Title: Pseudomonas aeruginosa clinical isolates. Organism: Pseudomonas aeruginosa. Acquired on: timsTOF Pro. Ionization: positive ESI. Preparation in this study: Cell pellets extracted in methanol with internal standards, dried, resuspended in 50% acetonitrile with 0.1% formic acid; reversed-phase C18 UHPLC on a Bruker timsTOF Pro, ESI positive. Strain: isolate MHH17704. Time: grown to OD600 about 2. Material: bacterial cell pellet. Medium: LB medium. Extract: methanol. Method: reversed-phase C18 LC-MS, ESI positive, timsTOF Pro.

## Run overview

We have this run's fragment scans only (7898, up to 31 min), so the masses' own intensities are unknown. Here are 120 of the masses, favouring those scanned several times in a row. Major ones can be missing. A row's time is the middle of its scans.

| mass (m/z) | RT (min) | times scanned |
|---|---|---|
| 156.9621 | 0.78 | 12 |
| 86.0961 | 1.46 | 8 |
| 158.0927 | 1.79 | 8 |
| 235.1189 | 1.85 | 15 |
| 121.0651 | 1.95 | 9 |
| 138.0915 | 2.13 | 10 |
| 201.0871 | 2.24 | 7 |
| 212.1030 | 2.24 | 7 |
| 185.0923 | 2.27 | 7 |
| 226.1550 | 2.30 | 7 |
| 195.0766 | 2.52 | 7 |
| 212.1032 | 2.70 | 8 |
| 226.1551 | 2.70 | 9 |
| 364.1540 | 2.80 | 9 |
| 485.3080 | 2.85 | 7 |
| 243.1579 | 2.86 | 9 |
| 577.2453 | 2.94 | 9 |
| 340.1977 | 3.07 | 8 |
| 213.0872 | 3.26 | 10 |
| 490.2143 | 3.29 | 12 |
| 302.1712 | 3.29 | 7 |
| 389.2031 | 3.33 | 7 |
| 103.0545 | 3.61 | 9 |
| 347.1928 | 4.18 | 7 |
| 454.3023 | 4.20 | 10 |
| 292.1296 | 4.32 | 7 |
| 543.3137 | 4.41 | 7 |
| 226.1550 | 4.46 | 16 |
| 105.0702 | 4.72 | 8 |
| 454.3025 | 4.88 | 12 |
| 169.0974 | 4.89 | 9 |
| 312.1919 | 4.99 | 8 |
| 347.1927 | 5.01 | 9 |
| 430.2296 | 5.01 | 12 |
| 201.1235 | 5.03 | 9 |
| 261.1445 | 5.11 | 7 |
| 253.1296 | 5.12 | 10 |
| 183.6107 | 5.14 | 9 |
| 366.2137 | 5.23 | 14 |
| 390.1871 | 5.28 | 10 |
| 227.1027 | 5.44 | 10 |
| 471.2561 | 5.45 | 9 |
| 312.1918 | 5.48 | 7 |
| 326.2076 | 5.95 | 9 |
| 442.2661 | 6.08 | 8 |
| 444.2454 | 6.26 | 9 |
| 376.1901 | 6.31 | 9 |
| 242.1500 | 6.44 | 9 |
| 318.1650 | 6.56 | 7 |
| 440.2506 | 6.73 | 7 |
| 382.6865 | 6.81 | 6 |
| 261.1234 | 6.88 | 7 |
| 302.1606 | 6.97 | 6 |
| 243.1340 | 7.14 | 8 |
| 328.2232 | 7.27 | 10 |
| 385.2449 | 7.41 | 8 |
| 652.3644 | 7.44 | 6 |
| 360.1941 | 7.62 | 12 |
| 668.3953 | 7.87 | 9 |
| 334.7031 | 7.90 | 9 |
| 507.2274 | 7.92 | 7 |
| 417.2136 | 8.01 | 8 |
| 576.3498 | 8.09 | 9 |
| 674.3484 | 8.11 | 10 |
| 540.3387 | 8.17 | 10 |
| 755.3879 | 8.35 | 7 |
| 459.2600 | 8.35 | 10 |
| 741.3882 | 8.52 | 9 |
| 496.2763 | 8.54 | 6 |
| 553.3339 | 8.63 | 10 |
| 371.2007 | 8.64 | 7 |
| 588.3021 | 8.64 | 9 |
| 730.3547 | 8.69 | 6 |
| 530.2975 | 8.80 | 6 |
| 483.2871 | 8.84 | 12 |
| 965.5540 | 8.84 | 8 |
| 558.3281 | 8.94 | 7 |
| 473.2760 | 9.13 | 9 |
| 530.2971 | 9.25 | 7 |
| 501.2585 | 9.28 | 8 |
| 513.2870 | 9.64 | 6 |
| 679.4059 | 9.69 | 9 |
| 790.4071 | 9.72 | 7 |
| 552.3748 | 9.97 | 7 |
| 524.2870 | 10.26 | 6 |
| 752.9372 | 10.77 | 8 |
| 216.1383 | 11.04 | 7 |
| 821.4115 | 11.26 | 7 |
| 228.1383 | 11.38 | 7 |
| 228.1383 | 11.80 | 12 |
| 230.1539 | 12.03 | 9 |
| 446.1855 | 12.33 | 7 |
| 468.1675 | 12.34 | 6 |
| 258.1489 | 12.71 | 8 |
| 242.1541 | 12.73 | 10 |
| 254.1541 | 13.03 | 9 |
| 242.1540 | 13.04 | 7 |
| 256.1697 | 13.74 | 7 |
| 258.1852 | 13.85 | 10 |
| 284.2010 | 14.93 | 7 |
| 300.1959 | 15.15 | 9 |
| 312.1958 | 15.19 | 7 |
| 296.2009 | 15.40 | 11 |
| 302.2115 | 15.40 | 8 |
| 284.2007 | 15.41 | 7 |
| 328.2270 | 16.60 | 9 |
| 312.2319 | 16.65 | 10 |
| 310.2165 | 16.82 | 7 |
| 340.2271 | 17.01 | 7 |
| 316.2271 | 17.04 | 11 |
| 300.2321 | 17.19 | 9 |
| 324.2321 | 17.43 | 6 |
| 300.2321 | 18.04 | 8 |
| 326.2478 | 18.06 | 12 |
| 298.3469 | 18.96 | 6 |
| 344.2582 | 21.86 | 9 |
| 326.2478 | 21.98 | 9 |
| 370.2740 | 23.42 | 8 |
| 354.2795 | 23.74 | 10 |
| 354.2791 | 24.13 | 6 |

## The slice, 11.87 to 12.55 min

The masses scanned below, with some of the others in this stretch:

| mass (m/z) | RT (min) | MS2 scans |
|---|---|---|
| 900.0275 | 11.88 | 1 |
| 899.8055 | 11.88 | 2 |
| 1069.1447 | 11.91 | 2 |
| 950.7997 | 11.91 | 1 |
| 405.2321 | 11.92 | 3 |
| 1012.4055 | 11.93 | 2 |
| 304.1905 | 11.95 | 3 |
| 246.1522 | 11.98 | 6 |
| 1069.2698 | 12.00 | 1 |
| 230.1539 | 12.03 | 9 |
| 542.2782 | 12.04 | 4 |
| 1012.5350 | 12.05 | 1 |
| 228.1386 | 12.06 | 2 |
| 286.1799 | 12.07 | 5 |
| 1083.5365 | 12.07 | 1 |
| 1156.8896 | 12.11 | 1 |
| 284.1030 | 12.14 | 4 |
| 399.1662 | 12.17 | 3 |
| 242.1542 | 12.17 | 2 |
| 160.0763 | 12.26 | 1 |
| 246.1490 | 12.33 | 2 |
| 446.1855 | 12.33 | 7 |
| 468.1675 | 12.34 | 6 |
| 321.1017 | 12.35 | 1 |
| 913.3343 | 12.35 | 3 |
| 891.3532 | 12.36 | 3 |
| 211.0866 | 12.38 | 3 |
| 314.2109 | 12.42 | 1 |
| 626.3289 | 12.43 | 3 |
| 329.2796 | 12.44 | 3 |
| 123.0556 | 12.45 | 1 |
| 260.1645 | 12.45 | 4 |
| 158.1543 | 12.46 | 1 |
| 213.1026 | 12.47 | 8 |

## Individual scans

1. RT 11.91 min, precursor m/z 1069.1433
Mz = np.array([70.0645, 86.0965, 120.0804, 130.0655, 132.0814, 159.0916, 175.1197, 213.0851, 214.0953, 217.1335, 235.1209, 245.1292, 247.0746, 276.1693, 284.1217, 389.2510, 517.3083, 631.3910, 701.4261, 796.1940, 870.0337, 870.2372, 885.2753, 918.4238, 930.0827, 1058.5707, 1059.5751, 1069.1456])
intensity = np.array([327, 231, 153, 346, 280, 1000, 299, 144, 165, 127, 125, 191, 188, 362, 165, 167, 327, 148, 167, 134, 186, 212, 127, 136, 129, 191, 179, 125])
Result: By mass alone: 159.0916 C10H11N2+, 132.0814 C9H10N+, 130.0655 C9H8N+, 120.0804 C8H10N+, 86.0965 C5H12N+. Commonly read as 159.0916 (tryptophan immonium), 130.0655 (indole methylene), 120.0804 (phenylalanine immonium), though other structures fit.

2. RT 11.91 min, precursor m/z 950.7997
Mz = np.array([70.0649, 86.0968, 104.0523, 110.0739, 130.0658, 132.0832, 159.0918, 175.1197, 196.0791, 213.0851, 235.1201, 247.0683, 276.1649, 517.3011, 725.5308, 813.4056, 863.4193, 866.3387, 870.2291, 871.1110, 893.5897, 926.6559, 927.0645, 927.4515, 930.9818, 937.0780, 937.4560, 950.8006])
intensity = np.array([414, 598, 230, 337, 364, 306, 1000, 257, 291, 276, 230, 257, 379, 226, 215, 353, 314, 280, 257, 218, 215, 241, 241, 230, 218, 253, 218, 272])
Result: By mass alone: 159.0918 C10H11N2+, 130.0658 C9H8N+, 86.0968 C5H12N+, 70.0649 C4H8N+. Commonly read as 159.0918 (tryptophan immonium), 130.0658 (indole methylene), 86.0968 (leucine or isoleucine immonium), though other structures fit.

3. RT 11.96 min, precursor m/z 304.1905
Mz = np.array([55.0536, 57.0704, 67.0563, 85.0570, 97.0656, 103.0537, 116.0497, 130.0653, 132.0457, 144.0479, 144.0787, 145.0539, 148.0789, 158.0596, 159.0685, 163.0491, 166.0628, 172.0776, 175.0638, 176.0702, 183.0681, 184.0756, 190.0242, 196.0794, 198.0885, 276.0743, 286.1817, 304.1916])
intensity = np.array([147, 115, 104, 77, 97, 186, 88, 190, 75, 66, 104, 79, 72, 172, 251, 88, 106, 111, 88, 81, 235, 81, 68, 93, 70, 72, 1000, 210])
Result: Composition C18H26NO3+; not identified further.

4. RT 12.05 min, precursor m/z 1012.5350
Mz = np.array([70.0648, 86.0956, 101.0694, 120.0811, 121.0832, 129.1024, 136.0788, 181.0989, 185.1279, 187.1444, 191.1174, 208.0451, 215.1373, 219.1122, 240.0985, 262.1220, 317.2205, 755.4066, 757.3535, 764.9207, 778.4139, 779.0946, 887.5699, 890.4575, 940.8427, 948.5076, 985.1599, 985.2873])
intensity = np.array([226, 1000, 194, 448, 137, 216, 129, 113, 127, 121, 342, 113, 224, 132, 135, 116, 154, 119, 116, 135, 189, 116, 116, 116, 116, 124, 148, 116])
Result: By mass alone: 129.1024 C6H13N2O+, 120.0811 C8H10N+, 70.0648 C4H8N+. Commonly read as 120.0811 (phenylalanine immonium), 70.0648 (proline immonium), though other structures fit.

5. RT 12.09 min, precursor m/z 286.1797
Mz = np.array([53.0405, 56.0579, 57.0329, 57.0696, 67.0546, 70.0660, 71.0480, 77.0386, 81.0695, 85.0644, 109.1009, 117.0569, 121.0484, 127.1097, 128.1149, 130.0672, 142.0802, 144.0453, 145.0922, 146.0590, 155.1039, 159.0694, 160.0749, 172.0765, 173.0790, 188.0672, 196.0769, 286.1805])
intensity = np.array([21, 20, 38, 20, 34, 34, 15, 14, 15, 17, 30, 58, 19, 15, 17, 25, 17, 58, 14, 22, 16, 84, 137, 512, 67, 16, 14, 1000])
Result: Likely formula C18H23NO2 ([M+H]+, ion C18H24NO2+). Likely class: Quinolines and derivatives.
Structure candidates for C18H23NO2 [M+H]+, most likely first:
  CCCCCC(=O)CCCc1cc(=O)c2ccccc2[nH]1 (in silico) 0.08
  3-methyl-2-octanoyl-1H-quinolin-4-one, CCCCCCCC(=O)c1[nH]c2ccccc2c(=O)c1C 0.05
  CCCCCCC(=O)CCc1cc(=O)c2ccccc2[nH]1 (in silico) 0.03
  none of these 0.84
Annotated peaks:
  286.1805 C18H24NO2+ precursor
  172.0765 C11H10NO+ (loss of C7H14O)
  144.0453 C9H6NO+ (loss of C9H18O)
  117.0569 C8H7N+•
  109.1009 C8H13+ (loss of C10H11NO2)
  70.0660 C4H8N+
  67.0546 C5H7+
  57.0329 C3H5O+

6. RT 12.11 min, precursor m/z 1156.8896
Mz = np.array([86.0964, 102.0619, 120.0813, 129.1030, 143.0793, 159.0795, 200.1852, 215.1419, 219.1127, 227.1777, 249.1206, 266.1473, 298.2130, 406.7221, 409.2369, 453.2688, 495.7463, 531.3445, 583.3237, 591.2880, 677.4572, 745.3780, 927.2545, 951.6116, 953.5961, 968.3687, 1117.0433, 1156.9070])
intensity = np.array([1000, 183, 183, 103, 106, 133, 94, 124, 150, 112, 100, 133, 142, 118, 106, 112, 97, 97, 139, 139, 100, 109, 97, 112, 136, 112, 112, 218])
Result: By mass alone: 129.1030 C6H13N2O+, 120.0813 C8H10N+, 86.0964 C5H12N+. Commonly read as 120.0813 (phenylalanine immonium), 86.0964 (leucine or isoleucine immonium), though other structures fit.

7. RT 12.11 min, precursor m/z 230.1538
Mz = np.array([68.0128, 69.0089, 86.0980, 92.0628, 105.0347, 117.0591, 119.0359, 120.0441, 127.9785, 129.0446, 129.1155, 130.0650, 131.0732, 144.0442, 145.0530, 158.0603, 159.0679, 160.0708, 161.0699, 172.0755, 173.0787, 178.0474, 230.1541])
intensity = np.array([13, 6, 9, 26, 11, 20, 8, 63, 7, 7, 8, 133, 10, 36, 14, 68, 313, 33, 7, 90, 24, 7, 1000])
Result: Likely formula C15H19NO ([M+H]+, ion C15H20NO+). Likely class: Quinolines and derivatives.
Structure candidates for C15H19NO [M+H]+, most likely first:
  2-hexyl-1H-quinolin-4-one, CCCCCCc1cc(=O)c2ccccc2[nH]1 (in silico) 0.19
  2-(2,3-dimethylbutyl)quinoline-4-one, CC(C)C(C)Cc1cc(=O)c2ccccc2[nH]1 0.05
  2-(4-methylpentan-2-yl)-1H-quinolin-4-one, CC(C)CC(C)c1cc(=O)c2ccccc2[nH]1 0.04
  none of these 0.72
Annotated peaks:
  230.1541 C15H20NO+ precursor
  172.0755 C11H10NO+ (loss of C4H10)
  159.0679 C10H9NO+•
  158.0603 C10H8NO+ (loss of C5H12)
  144.0442 C9H6NO+ (loss of C6H14)
  130.0650 C9H8N+ (loss of C6H12O)
  120.0441 C7H6NO+ (loss of C8H14)
  68.0128 C3H2NO+ (loss of C12H18)

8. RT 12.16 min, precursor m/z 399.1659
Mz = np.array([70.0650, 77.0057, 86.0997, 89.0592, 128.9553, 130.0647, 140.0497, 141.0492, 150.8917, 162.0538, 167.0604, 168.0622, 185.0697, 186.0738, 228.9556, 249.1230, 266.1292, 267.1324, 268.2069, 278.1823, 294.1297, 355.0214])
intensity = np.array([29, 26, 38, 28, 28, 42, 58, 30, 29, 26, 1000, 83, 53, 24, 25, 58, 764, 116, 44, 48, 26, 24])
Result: Likely formula C20H22N4O5 ([M+H]+, ion C20H23N4O5+).
Structure candidates for C20H22N4O5 [M+H]+, most likely first:
  CC(C)C(NC(=O)c1cc2c(cn1)[nH]c1ccccc12)C(=O)NC(CO)C(=O)O (in silico) 0.21
  none of these 0.79
Annotated peaks:
  266.1292 C16H16N3O+ (loss of C4H7NO4)
  249.1230 C13H17N2O3+ (loss of C7H6N2O2)
  167.0604 C11H7N2+
  140.0497 C10H6N+
  130.0647 C9H8N+

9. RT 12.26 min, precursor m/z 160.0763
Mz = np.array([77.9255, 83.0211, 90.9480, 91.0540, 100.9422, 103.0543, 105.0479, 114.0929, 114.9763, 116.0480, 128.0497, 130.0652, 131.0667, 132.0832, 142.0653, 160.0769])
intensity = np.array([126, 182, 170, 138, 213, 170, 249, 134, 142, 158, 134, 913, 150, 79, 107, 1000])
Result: Neutral losses: H2O to 142.0653, CH2O to 130.0652, CH4O to 128.0497. By mass alone: 142.0653 C10H8N+, 130.0652 C9H8N+, 128.0497 C9H6N+, 103.0543 C8H7+, 91.0540 C7H7+. Commonly read as 130.0652 (indole methylene), 91.0540 (benzyl or tropylium), though other structures fit.

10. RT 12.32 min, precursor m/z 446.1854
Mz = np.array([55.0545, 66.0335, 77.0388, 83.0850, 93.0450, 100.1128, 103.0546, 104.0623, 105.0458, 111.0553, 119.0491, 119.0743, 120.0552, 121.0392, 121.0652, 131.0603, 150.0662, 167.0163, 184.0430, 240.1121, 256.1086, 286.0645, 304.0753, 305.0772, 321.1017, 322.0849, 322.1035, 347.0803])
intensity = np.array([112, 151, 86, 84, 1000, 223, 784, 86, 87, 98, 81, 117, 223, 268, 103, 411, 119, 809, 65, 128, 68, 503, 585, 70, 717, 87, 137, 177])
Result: Likely formula C21H27N5O4S ([M+H]+, ion C21H28N5O4S+). Likely class: Benzene and substituted derivatives.
Annotated peaks:
  347.0803 C15H15N4O4S+ (loss of C6H13N)
  322.0849 C14H16N3O4S+ (loss of C7H12N2)
  321.1017 C14H17N4O3S+ (loss of C7H11NO)
  304.0753 C14H14N3O3S+ (loss of C7H14N2O)
  286.0645 C14H12N3O2S+ (loss of C7H16N2O2)
  240.1121 C6H18N5O3S+
  184.0430 C8H10NO2S+
  167.0163 C8H7O2S+
  150.0662 C7H8N3O+
  131.0603 C8H7N2+
  121.0652 C8H9O+
  121.0392 C6H5N2O+
  120.0552 C6H6N3+
  119.0491 C8H7O+
  111.0553 C5H7N2O+
  105.0458 C6H5N2+
  103.0546 C8H7+
  100.1128 C6H14N+
  93.0450 C5H5N2+
  83.0850 C6H11+
  77.0388 C6H5+
  66.0335 C4H4N+
  55.0545 C4H7+

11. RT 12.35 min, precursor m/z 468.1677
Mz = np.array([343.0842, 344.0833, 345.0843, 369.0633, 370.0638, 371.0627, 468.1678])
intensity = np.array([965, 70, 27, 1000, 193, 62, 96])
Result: Appears at about the same time as scan 10, and together they fit one molecule, C21H27N5O4S, as [M+H]+ there and [M+Na]+ here. The ion is then C21H27N5NaO4S+.
Annotated peaks:
  468.1678 C21H27N5NaO4S+ precursor
  369.0633 C15H14N4NaO4S+ (loss of C6H13N)
  343.0842 C14H16N4NaO3S+ (loss of C7H11NO)

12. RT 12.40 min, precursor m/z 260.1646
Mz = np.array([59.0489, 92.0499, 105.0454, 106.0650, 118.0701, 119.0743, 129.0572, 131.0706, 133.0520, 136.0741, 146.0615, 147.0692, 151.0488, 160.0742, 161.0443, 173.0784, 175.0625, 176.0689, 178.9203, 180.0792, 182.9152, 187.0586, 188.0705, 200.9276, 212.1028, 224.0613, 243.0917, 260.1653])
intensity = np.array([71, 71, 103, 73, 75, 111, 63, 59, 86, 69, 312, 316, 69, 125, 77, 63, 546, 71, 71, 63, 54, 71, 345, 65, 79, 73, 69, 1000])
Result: Likely 2-heptyl-3-hydroxy-4(1H)-Quinolone, CCCCCCCc1nc2ccccc2c(O)c1O or a close isomer (C16H21NO2, [M+H]+).

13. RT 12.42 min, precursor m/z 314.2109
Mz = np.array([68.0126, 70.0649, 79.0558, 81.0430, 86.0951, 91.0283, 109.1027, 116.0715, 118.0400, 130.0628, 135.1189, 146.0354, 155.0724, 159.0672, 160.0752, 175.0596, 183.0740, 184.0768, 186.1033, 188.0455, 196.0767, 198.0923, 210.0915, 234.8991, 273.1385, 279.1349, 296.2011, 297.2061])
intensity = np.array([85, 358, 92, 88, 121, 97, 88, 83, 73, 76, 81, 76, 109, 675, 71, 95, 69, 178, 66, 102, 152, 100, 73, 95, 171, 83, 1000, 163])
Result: Likely formula C20H27NO2 ([M+H]+, ion C20H28NO2+).
Annotated peaks:
  296.2011 C20H26NO+ (loss of H2O)
  198.0923 C13H12NO+ (loss of C7H16O)
  184.0768 C12H10NO+ (loss of C8H18O)
  160.0752 C10H10NO+ (loss of C10H18O)
  159.0672 C10H9NO+•
  155.0724 C11H9N+•
  116.0715 C5H10NO2+ (loss of C15H18)
  70.0649 C4H8N+
  68.0126 C3H2NO+

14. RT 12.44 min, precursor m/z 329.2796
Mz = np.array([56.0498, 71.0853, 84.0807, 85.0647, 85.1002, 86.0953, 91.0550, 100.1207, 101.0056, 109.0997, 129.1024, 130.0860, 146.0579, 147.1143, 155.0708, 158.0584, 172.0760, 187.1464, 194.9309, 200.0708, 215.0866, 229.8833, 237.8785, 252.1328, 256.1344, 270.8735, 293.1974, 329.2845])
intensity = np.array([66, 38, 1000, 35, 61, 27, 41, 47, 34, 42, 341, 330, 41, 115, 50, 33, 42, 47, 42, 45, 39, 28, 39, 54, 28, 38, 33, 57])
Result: Tentatively Lys-C12:0, CCCCCCCCCCCC(=O)NC(CCCCN)C(=O)O or a related isomer (C18H36N2O3, [M+H]+). Likely class: Carboxylic acids and derivatives.
Annotated peaks:
  155.0708 C8H11O3+
  130.0860 C6H12NO2+ (loss of C12H25NO)
  129.1024 C6H13N2O+
  91.0550 C7H7+
  84.0807 C5H10N+
  56.0498 C3H6N+

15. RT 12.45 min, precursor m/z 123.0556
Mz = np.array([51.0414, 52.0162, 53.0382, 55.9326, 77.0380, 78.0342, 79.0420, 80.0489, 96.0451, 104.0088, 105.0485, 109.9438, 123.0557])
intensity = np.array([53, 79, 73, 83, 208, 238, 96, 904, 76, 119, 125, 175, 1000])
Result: [M+H]+ of C6H6N2O: Nicotinamide, NC(=O)c1cccnc1, or an isomer much like it. Likely class: Pyridines and derivatives.
Structure candidates for C6H6N2O [M+H]+, most likely first:
  Nicotinamide, NC(=O)c1cccnc1 0.47
  none of these 0.53
Annotated peaks:
  123.0557 C6H7N2O+ precursor
  96.0451 C5H6NO+ (loss of HCN)
  80.0489 C5H6N+ (loss of HNCO)
  79.0420 C5H5N+•
  78.0342 C5H4N+ (loss of CH3NO)
  53.0382 C4H5+ (loss of C2H2N2O)

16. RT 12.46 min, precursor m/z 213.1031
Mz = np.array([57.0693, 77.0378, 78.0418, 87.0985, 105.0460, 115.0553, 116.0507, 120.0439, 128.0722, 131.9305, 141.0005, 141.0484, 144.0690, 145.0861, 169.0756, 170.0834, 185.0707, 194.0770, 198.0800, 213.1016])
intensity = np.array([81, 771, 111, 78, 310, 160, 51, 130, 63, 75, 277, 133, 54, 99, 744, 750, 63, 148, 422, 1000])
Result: Tentatively Harmine, COc1ccc2c(c1)[nH]c1c(C)nccc12 (C13H12N2O, [M+H]+).
Structure candidates for C13H12N2O [M+H]+, most likely first:
  Harmine, COc1ccc2c(c1)[nH]c1c(C)nccc12 0.67
  6-Methoxyharman, COc1ccc2[nH]c3c(C)nccc3c2c1 0.09
  4-Methoxy-1-methyl-9h-pyrido[3,4-b]indole, COc1cnc(C)c2[nH]c3ccccc3c12 0.03
  7-methoxy-4-methyl-9H-pyrido[3,4-b]indole, COc1ccc2c(c1)[nH]c1cncc(C)c12 0.03
  none of these 0.18
Annotated peaks:
  213.1016 C13H13N2O+ precursor
  198.0800 C12H10N2O+•
  185.0707 C11H9N2O+ (loss of C2H4)
  170.0834 C11H10N2+•
  169.0756 C11H9N2+ (loss of C2H4O)
  120.0439 C7H6NO+ (loss of C6H7N)
  115.0553 C9H7+ (loss of C4H6N2O)
  77.0378 C6H5+ (loss of C7H8N2O)

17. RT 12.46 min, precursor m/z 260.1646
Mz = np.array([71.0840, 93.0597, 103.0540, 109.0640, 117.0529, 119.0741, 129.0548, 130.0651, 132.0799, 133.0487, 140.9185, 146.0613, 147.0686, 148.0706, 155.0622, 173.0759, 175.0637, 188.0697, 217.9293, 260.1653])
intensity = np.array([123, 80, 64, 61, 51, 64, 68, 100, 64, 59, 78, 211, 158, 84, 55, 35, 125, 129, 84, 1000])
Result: Composition C16H22NO2+; not identified further.

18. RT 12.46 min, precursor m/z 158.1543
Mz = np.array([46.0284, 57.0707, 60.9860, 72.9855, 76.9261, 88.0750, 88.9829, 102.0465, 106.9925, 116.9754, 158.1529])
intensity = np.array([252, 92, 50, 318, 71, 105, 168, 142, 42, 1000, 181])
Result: Composition C9H20NO+; not identified further. This scan alone may not settle the call. Some main peaks are unassigned, so the spectrum may be mixed.

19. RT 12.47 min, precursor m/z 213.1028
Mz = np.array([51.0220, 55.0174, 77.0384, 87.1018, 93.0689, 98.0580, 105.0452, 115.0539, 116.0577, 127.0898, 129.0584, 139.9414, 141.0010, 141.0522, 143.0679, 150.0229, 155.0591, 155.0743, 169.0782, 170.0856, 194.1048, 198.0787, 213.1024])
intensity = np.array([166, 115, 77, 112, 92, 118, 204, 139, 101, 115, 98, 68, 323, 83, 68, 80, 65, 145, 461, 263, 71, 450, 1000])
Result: Likely formula C13H12N2O ([M+H]+, ion C13H13N2O+).

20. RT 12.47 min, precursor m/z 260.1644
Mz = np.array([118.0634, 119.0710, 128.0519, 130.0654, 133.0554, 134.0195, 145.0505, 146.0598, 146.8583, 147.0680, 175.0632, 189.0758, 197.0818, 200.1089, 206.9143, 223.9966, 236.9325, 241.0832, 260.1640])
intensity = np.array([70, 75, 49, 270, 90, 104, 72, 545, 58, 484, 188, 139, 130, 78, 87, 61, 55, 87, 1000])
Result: Tentatively 2-heptyl-3-hydroxy-4(1H)-Quinolone, CCCCCCCc1nc2ccccc2c(O)c1O (C16H21NO2, [M+H]+). This scan alone may not settle the call.
Structure candidates for C16H21NO2 [M+H]+, most likely first:
  2-heptyl-3-hydroxy-4(1H)-Quinolone, CCCCCCCc1nc2ccccc2c(O)c1O 0.59
  none of these 0.41
Annotated peaks:
  260.1640 C16H22NO2+ precursor
  175.0632 C10H9NO2+•
  147.0680 C9H9NO+•
  146.0598 C9H8NO+ (loss of C7H14O)
  130.0654 C9H8N+ (loss of C7H14O2)

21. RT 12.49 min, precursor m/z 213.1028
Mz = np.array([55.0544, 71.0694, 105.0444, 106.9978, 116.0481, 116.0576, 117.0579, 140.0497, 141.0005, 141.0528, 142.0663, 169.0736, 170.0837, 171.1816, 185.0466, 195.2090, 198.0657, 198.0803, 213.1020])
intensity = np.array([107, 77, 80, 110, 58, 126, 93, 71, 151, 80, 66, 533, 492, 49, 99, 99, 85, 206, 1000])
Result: Likely formula C13H12N2O ([M+H]+, ion C13H13N2O+).

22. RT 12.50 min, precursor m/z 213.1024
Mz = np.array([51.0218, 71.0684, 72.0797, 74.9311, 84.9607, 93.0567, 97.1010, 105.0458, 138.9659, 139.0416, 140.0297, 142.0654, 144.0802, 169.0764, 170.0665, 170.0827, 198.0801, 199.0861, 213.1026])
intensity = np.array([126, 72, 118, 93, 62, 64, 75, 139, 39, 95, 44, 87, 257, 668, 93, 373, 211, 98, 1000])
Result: Tentatively Harmine, COc1ccc2c(c1)[nH]c1c(C)nccc12 or a related isomer (C13H12N2O, [M+H]+).
Structure candidates for C13H12N2O [M+H]+, most likely first:
  Harmine, COc1ccc2c(c1)[nH]c1c(C)nccc12 0.43
  6-Methoxyharman, COc1ccc2[nH]c3c(C)nccc3c2c1 0.11
  7-methoxy-1-methyl-2H-pyrido[3,4-b]indole, COc1ccc2c3cc[nH]c(C)c-3nc2c1 0.06
  none of these 0.40
Annotated peaks:
  213.1026 C13H13N2O+ precursor
  169.0764 C11H9N2+ (loss of C2H4O)
  144.0802 C10H10N+ (loss of C3H3NO)
  142.0654 C10H8N+ (loss of C3H5NO)
  105.0458 C6H5N2+ (loss of C7H8O)

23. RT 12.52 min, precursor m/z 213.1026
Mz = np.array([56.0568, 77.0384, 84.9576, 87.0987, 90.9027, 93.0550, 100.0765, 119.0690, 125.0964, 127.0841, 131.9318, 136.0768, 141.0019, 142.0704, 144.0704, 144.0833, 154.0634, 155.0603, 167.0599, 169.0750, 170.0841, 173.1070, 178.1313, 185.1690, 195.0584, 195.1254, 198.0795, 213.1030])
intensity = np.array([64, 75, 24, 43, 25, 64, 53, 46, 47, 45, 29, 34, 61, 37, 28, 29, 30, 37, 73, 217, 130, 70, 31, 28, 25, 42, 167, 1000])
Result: Composition C13H13N2O+; not identified further.

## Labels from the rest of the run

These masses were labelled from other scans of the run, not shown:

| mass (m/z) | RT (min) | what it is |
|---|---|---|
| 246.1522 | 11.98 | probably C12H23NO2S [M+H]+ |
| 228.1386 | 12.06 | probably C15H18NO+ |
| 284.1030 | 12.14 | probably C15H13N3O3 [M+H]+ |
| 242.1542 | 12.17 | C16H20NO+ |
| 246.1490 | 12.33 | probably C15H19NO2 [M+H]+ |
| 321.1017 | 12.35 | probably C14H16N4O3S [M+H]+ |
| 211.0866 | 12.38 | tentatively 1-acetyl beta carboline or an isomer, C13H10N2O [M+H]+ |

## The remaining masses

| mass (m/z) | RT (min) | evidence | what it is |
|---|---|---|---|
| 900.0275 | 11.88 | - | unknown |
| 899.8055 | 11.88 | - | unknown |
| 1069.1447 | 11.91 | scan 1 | unknown |
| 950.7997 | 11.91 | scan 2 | unknown |
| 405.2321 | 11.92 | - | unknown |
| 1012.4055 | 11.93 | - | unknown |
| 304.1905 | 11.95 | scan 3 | probably C18H26NO3+ |
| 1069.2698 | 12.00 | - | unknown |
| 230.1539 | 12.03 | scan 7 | probably C15H19NO [M+H]+ |
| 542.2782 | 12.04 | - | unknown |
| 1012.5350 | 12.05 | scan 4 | unknown |
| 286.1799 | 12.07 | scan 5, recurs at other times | probably C18H23NO2 [M+H]+ (perhaps background, or a peak's tail) |
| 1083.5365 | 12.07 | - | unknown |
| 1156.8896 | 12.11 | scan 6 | unknown |
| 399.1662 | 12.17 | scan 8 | probably C20H22N4O5 [M+H]+ |
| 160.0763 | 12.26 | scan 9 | unknown |
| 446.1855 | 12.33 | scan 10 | probably C21H27N5O4S [M+H]+ |
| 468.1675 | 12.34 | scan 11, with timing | probably [M+Na]+ of the molecule that gives 446.1855 (C21H27N5O4S) |
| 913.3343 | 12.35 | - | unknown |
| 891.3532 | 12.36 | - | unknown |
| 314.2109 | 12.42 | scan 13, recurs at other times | probably C20H27NO2 [M+H]+ (perhaps background, or a peak's tail) |
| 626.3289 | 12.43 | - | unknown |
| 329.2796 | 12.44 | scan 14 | tentatively Lys-C12:0 or an isomer, C18H36N2O3 [M+H]+ |
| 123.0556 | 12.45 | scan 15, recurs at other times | Nicotinamide or an isomer, C6H6N2O [M+H]+ (perhaps background, or a peak's tail) |
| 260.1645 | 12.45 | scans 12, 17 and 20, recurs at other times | likely 2-heptyl-3-hydroxy-4(1H)-Quinolone or an isomer, C16H21NO2 [M+H]+ (perhaps background, or a peak's tail) |
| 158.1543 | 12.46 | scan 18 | probably C9H20NO+ (the spectrum may be mixed) |
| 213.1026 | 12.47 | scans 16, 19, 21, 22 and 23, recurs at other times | tentatively Harmine, C13H12N2O [M+H]+ (perhaps background, or a peak's tail) |

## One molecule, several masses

- At 12.33 min, 2 masses probably come from one molecule, C21H27N5O4S: 446.1855 [M+H]+ and 468.1675 [M+Na]+.